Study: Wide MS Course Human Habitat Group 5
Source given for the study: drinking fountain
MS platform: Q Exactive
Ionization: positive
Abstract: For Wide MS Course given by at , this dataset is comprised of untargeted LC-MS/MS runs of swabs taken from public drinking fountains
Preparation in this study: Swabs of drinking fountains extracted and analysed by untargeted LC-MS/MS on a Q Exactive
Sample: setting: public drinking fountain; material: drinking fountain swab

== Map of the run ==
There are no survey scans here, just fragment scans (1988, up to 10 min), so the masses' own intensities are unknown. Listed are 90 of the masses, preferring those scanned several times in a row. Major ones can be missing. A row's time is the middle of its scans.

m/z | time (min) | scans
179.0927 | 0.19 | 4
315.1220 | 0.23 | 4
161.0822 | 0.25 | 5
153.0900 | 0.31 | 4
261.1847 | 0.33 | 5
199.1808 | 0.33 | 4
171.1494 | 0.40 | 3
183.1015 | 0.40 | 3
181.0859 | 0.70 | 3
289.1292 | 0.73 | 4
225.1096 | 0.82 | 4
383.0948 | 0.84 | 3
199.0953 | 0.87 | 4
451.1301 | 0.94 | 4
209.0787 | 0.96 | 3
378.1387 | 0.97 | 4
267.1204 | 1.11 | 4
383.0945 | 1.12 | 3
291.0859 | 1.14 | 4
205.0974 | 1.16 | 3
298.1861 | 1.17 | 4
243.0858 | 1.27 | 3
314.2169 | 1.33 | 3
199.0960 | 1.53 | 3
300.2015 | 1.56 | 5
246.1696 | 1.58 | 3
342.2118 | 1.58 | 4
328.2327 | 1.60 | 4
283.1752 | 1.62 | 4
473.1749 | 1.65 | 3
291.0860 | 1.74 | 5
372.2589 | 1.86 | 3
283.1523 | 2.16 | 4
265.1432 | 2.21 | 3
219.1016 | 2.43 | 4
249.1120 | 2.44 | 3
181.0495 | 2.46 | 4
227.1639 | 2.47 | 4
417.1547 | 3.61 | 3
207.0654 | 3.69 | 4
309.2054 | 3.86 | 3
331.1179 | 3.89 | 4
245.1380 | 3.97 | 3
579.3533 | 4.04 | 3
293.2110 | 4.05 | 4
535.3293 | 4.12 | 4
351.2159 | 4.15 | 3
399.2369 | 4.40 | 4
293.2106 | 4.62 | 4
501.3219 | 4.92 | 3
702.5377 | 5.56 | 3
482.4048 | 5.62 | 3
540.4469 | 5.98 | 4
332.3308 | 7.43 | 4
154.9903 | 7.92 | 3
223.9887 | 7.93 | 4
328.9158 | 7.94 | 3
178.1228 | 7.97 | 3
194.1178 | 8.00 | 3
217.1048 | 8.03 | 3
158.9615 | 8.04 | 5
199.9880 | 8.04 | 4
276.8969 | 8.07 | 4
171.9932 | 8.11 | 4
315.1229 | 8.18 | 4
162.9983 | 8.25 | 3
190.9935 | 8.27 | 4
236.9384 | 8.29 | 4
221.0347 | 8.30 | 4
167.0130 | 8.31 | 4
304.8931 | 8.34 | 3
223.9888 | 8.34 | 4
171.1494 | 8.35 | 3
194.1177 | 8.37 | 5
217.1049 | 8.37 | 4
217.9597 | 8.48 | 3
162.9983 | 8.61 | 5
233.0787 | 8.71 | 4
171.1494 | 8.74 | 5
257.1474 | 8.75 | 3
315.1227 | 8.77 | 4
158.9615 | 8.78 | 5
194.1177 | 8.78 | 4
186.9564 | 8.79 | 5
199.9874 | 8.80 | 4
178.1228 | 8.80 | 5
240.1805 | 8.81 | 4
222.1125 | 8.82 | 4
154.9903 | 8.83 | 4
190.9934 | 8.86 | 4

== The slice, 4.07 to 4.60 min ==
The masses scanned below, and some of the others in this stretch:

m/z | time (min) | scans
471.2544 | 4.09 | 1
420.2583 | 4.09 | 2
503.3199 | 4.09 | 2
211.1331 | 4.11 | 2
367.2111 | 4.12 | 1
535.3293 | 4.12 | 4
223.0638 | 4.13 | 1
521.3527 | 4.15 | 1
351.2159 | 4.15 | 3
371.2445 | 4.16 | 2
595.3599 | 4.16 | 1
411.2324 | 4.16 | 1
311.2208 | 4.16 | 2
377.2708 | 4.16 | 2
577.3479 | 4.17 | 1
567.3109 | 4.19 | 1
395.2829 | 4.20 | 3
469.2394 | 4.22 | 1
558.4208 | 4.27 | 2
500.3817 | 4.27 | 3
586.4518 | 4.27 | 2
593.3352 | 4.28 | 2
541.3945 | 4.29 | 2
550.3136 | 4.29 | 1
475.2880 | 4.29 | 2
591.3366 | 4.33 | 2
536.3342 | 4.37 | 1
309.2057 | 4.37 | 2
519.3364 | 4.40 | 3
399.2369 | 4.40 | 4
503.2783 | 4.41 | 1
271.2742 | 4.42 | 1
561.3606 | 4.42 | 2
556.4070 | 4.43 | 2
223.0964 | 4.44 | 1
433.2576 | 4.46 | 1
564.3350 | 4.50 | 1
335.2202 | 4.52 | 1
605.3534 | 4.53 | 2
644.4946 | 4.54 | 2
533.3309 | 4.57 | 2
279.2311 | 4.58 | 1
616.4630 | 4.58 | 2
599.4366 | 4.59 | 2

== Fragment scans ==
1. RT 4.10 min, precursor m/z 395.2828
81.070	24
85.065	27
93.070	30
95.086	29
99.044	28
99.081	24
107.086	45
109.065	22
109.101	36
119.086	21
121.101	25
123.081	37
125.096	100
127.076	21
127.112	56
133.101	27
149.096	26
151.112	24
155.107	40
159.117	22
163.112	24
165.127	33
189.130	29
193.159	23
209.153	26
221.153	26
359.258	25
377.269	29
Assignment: By mass alone: 159.117 C12H15+, 127.112 C8H15O+, 127.076 C7H11O2+, 125.096 C8H13O+, 123.081 C8H11O+, 121.101 C9H13+, 119.086 C9H11+, 109.101 C8H13+, 109.065 C7H9O+, 107.086 C8H11+, 99.081 C6H11O+, 99.044 C5H7O2+, 95.086 C7H11+, 93.070 C7H9+, 85.065 C5H9O+, 81.070 C6H9+. Formula candidates: C20H43O5S+, score 0.17. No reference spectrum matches.

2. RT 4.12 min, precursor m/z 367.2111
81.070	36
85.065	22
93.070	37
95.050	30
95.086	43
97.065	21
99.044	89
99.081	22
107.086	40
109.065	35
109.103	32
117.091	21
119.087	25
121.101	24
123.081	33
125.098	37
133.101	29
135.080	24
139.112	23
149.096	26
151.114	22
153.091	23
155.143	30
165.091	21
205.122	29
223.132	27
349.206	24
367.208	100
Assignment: Formula candidates: C20H31O6+, score 0.61. If C20H31O6+: fragment formulas: 223.132 C13H19O3+, 205.122 C13H17O2+, 165.091 C10H13O2+, 155.143 C10H19O+, 153.091 C9H13O2+, 149.096 C10H13O+, 139.112 C9H15O+, 135.080 C9H11O+, 123.081 C8H11O+, 121.101 C9H13+, 117.091 C6H13O2+, 109.065 C7H9O+, 107.086 C8H11+, 99.081 C6H11O+, 99.044 C5H7O2+, 97.065 C6H9O+, 95.086 C7H11+, 95.050 C6H7O+, 93.070 C7H9+, 85.065 C5H9O+, 81.070 C6H9+. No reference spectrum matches. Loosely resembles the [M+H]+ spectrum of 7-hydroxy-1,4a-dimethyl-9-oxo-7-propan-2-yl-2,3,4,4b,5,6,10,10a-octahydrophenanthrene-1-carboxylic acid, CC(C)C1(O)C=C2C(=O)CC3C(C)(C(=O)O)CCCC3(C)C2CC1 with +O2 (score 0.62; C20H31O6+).

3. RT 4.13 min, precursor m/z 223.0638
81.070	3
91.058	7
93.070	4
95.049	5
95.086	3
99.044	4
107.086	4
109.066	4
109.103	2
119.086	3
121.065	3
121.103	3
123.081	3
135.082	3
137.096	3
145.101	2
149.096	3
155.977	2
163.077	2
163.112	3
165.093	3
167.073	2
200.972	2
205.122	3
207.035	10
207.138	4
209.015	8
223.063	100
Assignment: Reads as inorganic or metal-containing ion. A better scan would help confirm this. Estimated probability 0.72.

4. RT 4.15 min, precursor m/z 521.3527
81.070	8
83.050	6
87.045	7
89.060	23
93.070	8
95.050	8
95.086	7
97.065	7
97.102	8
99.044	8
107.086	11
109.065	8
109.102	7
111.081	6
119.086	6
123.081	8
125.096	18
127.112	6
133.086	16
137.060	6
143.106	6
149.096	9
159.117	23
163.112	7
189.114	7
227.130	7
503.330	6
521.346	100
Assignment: By mass alone: 163.112 C11H15O+, 159.117 C12H15+, 127.112 C8H15O+, 125.096 C8H13O+, 123.081 C8H11O+, 119.086 C9H11+, 111.081 C7H11O+, 109.102 C8H13+, 109.065 C7H9O+, 107.086 C8H11+, 99.044 C5H7O2+, 97.102 C7H13+, 97.065 C6H9O+, 95.086 C7H11+, 95.050 C6H7O+, 93.070 C7H9+, 89.060 C4H9O2+, 87.045 C4H7O2+, 83.050 C5H7O+, 81.070 C6H9+. Possible markers: 89.060 (polyethylene glycol unit). No formula scored well. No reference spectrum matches.

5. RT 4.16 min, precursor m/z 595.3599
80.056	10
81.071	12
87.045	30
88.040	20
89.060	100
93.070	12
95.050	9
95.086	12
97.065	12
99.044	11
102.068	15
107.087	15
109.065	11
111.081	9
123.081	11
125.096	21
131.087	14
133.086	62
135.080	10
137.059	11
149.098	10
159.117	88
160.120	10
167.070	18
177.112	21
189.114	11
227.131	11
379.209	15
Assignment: By mass alone: 159.117 C12H15+, 135.080 C9H11O+, 125.096 C8H13O+, 123.081 C8H11O+, 111.081 C7H11O+, 109.065 C7H9O+, 99.044 C5H7O2+, 97.065 C6H9O+, 95.086 C7H11+, 95.050 C6H7O+, 93.070 C7H9+, 89.060 C4H9O2+, 88.040 C3H6NO2+, 87.045 C4H7O2+, 81.071 C6H9+. Possible markers: 89.060 (polyethylene glycol unit). Formula candidates: C31H51N2O9+, score 0.09. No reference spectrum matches.

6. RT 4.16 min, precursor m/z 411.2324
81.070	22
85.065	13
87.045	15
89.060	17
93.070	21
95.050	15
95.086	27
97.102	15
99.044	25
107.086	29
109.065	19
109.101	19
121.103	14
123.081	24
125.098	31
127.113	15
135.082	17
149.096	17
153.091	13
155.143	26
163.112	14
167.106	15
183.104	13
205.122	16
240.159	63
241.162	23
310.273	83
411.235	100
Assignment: By mass alone: 123.081 C8H11O+, 109.101 C8H13+, 109.065 C7H9O+, 107.086 C8H11+, 99.044 C5H7O2+, 97.102 C7H13+, 95.086 C7H11+, 95.050 C6H7O+, 93.070 C7H9+, 89.060 C4H9O2+, 87.045 C4H7O2+, 85.065 C5H9O+, 81.070 C6H9+. Possible markers: 89.060 (polyethylene glycol unit). No formula scored well. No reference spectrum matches.

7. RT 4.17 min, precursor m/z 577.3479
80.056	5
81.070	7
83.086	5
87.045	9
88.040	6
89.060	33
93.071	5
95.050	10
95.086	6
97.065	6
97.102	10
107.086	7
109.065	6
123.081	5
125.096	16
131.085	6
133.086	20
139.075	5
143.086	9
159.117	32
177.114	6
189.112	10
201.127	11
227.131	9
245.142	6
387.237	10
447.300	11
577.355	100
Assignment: By mass alone: 159.117 C12H15+, 143.086 C11H11+, 131.085 C10H11+, 125.096 C8H13O+, 123.081 C8H11O+, 109.065 C7H9O+, 107.086 C8H11+, 97.102 C7H13+, 97.065 C6H9O+, 95.086 C7H11+, 95.050 C6H7O+, 89.060 C4H9O2+, 88.040 C3H6NO2+, 87.045 C4H7O2+, 83.086 C6H11+, 81.070 C6H9+. Possible markers: 89.060 (polyethylene glycol unit). Formula candidates: C31H49N2O8+, score 0.24. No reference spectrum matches.

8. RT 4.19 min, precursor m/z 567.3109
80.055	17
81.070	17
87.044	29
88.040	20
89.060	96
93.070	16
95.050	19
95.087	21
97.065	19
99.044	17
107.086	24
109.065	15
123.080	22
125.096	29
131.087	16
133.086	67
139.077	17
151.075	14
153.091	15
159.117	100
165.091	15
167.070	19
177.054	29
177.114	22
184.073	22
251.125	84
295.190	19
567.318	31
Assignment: By mass alone: 159.117 C12H15+, 125.096 C8H13O+, 123.080 C8H11O+, 109.065 C7H9O+, 107.086 C8H11+, 99.044 C5H7O2+, 97.065 C6H9O+, 95.050 C6H7O+, 93.070 C7H9+, 89.060 C4H9O2+, 88.040 C3H6NO2+, 87.044 C4H7O2+, 81.070 C6H9+. Possible markers: 89.060 (polyethylene glycol unit). Formula candidates: C25H47N2O12+, score 0.15. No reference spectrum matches.

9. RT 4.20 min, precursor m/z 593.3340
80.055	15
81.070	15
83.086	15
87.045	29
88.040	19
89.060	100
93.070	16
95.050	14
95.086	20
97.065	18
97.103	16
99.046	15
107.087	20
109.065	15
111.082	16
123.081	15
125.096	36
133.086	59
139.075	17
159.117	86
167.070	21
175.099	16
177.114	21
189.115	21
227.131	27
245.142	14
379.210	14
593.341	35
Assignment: By mass alone: 159.117 C12H15+, 125.096 C8H13O+, 123.081 C8H11O+, 109.065 C7H9O+, 97.065 C6H9O+, 95.086 C7H11+, 95.050 C6H7O+, 93.070 C7H9+, 89.060 C4H9O2+, 88.040 C3H6NO2+, 87.045 C4H7O2+, 83.086 C6H11+, 81.070 C6H9+. Possible markers: 89.060 (polyethylene glycol unit). No formula scored well. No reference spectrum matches.

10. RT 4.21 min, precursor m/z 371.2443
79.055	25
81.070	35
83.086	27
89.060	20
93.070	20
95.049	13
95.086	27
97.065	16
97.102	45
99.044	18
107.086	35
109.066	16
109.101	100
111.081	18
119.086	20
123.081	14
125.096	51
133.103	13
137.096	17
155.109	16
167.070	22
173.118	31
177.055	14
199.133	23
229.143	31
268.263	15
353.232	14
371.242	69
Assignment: Formula candidates: C20H35O6+, score 0.72. Top candidate: [M+H]+ of C20H34O6. If C20H35O6+: assigned product ions: 353.232 C20H33O5+, 229.143 C12H21O4+, 199.133 C11H19O3+, 177.055 C10H9O3+, 173.118 C9H17O3+, 167.070 C9H11O3+, 137.096 C9H13O+, 125.096 C8H13O+, 123.081 C8H11O+, 119.086 C9H11+, 111.081 C7H11O+, 109.101 C8H13+, 107.086 C8H11+, 99.044 C5H7O2+, 97.102 C7H13+, 97.065 C6H9O+, 95.086 C7H11+, 95.049 C6H7O+, 93.070 C7H9+, 89.060 C4H9O2+, 83.086 C6H11+, 81.070 C6H9+, 79.055 C6H7+. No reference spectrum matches. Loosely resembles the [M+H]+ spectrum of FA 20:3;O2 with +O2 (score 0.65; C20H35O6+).

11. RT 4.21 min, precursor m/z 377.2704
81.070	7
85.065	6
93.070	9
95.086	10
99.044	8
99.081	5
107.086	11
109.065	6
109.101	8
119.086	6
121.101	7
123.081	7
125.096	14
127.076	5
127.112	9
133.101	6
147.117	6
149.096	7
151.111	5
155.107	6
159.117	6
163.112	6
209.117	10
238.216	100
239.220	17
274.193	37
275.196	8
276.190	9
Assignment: By mass alone: 159.117 C12H15+, 147.117 C11H15+, 127.112 C8H15O+, 127.076 C7H11O2+, 125.096 C8H13O+, 123.081 C8H11O+, 121.101 C9H13+, 119.086 C9H11+, 109.101 C8H13+, 109.065 C7H9O+, 107.086 C8H11+, 99.081 C6H11O+, 99.044 C5H7O2+, 95.086 C7H11+, 93.070 C7H9+, 85.065 C5H9O+, 81.070 C6H9+. No formula scored well. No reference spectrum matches.

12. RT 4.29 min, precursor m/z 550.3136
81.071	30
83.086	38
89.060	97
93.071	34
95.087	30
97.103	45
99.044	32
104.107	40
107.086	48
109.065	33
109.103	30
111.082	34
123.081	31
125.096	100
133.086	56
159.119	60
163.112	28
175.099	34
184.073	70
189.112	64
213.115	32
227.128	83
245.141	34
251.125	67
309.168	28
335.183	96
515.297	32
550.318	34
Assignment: By mass alone: 125.096 C8H13O+, 123.081 C8H11O+, 109.065 C7H9O+, 107.086 C8H11+, 104.107 C5H14NO+, 99.044 C5H7O2+, 93.071 C7H9+, 89.060 C4H9O2+, 83.086 C6H11+. Possible markers: 104.107 (choline), 89.060 (polyethylene glycol unit). No formula scored well. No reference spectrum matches.

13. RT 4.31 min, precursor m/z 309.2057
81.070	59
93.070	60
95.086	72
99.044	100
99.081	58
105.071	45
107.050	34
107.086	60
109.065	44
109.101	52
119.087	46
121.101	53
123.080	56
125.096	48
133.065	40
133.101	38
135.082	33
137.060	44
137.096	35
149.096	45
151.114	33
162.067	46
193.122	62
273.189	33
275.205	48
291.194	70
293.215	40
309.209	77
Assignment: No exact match. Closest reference: FA 18:3;O2 ([M+H-H2O]+ 293.2111), shifted by +15.9949 (+O). That gives C18H29O4+. Treat the relationship as a lead only.
Peaks:
- 309.209: precursor
- 291.194: C18H27O3+ (H2O lost)
- 193.122: C12H17O2+ (C6H12O2 lost)
- 149.096: C10H13O+ (C8H16O3 lost)
- 137.096: C9H13O+ (C9H16O3 lost)
- 137.060: C8H9O2+ (C10H20O2 lost)
- 133.065: C9H9O+ (C9H20O3 lost)
- 125.096: C8H13O+ (C10H16O3 lost)
- 123.080: C8H11O+ (C10H18O3 lost)
- 121.101: C9H13+ (C9H16O4 lost)
- 109.101: C8H13+
- 109.065: C7H9O+
- 107.086: C8H11+
- 107.050: C7H7O+
- 99.081: C6H11O+
- 99.044: C5H7O2+
- 95.086: C7H11+
- 93.070: C7H9+
- 81.070: C6H9+

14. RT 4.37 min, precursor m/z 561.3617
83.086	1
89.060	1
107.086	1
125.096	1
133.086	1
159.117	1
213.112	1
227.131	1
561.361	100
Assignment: Ion C27H54NaO10+, likely [M+Na]+ of C27H54O10; structure open. Another ion of the same compound would help confirm this. Estimated probability 0.90.
Peaks:
- 561.361: precursor
- 213.112: C11H17O4+
- 159.117: C12H15+
- 125.096: C8H13O+
- 107.086: C8H11+
- 89.060: C4H9O2+
- 83.086: C6H11+

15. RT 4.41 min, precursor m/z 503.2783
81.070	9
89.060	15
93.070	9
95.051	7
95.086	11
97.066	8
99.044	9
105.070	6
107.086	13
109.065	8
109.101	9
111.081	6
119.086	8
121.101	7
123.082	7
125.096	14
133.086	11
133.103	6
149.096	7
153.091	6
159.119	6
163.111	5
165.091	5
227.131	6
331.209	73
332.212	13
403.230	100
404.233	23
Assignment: By mass alone: 149.096 C10H13O+, 125.096 C8H13O+, 121.101 C9H13+, 119.086 C9H11+, 111.081 C7H11O+, 109.101 C8H13+, 109.065 C7H9O+, 107.086 C8H11+, 105.070 C8H9+, 99.044 C5H7O2+, 95.086 C7H11+, 93.070 C7H9+, 89.060 C4H9O2+, 81.070 C6H9+. No formula scored well. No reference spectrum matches.

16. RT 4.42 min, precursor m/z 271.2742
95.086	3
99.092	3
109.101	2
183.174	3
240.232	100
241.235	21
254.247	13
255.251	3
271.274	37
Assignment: [M+H]+ of C16H34N2O; a weak lead is N-[3-(methylamino)propyl]dodecanamide, CCCCCCCCCCCC(=O)NCCCNC or something close to it. Estimated probability 0.65.
Peaks:
- 271.274: precursor
- 254.247: C16H32NO+ (NH3 lost)
- 240.232: C15H30NO+ (CH5N lost)

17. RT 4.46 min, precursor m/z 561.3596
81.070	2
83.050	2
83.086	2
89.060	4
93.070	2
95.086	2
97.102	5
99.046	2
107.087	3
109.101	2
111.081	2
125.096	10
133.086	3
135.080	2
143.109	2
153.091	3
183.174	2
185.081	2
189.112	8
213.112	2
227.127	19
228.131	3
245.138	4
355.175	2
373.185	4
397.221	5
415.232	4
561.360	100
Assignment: Ion formula probably C27H54NaO10+. Another ion of the same compound would help confirm this. Estimated probability 0.62.
Peaks:
- 561.360: precursor
- 415.232: C19H36NaO8+ (C8H18O2 lost)
- 373.185: C16H30NaO8+ (C11H24O2 lost)
- 245.138: C12H21O5+
- 227.127: C12H19O4+
- 213.112: C11H17O4+
- 189.112: C9H17O4+
- 185.081: C9H13O4+
- 183.174: C12H23O+
- 153.091: C9H13O2+
- 135.080: C9H11O+
- 125.096: C8H13O+
- 111.081: C7H11O+
- 109.101: C8H13+
- 97.102: C7H13+
- 95.086: C7H11+
- 93.070: C7H9+
- 89.060: C4H9O2+
- 83.086: C6H11+
- 83.050: C5H7O+
- 81.070: C6H9+

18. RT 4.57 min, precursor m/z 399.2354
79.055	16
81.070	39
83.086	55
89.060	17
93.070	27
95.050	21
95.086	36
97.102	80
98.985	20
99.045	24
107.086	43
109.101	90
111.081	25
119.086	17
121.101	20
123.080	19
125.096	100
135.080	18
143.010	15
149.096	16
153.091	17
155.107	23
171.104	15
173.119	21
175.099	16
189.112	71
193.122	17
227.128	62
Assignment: By mass alone: 135.080 C9H11O+, 125.096 C8H13O+, 123.080 C8H11O+, 121.101 C9H13+, 119.086 C9H11+, 111.081 C7H11O+, 109.101 C8H13+, 107.086 C8H11+, 99.045 C5H7O2+, 97.102 C7H13+, 95.086 C7H11+, 95.050 C6H7O+, 93.070 C7H9+, 89.060 C4H9O2+, 83.086 C6H11+, 81.070 C6H9+, 79.055 C6H7+. Possible markers: 89.060 (polyethylene glycol unit). Formula candidates: C21H35O7+, score 0.19; C19H36NaO7+, score 0.11. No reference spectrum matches.

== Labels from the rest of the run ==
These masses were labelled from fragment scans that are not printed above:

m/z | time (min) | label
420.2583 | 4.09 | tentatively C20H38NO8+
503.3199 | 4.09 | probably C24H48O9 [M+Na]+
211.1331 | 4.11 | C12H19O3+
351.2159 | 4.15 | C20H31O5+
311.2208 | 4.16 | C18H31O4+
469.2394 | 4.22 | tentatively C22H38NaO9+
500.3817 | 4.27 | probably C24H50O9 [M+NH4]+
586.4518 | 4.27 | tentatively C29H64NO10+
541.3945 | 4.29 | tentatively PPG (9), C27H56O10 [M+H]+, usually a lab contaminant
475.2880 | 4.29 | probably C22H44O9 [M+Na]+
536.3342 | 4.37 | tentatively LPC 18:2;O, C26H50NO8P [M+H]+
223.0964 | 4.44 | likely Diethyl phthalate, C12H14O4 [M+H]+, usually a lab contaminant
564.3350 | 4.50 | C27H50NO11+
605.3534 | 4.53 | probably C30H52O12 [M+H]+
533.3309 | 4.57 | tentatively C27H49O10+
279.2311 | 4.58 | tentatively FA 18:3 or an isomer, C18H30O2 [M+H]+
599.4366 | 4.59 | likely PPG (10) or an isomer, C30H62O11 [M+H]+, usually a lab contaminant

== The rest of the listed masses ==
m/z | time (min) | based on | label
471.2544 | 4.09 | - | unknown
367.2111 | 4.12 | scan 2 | unknown
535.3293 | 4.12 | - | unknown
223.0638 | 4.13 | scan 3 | probably an inorganic or metal-containing ion
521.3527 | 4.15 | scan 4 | unknown
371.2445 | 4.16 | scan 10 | unknown
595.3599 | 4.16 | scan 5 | unknown
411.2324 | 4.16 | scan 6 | unknown
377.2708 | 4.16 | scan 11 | unknown
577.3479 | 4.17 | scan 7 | unknown
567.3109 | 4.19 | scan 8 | unknown
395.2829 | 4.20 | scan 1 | unknown
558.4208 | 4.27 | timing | probably [M+NH4]+ of the molecule that gives 541.3945 (tentatively PPG (9)), usually a lab contaminant
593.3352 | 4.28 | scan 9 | unknown
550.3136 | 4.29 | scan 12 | unknown
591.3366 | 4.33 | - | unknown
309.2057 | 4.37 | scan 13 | C18H29O4+
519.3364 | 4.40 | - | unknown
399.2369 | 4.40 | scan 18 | unknown
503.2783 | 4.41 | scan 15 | unknown
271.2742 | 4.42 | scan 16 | tentatively N-[3-(methylamino)propyl]dodecanamide or an isomer, C16H34N2O [M+H]+, usually a lab contaminant
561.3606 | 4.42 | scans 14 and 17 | probably C27H54O10 [M+Na]+
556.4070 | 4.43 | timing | probably [M+NH4]+ of the molecule that gives 561.3606 (C27H54O10)
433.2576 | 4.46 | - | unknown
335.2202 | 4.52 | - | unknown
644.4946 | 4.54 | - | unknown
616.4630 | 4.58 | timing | probably [M+NH4]+ of the molecule that gives 599.4366 (likely PPG (10) or an isomer), usually a lab contaminant

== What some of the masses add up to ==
- At 4.29 min, 2 masses probably come from one molecule, tentatively PPG (9) (C27H56O10), usually a lab contaminant: 541.3945 [M+H]+ and 558.4208 [M+NH4]+.
- At 4.42 min, 2 masses probably come from one molecule, C27H54O10: 561.3606 [M+Na]+ and 556.4070 [M+NH4]+.
- At 4.59 min, 2 masses probably come from one molecule, likely PPG (10) or an isomer (C30H62O11), usually a lab contaminant: 599.4366 [M+H]+ and 616.4630 [M+NH4]+.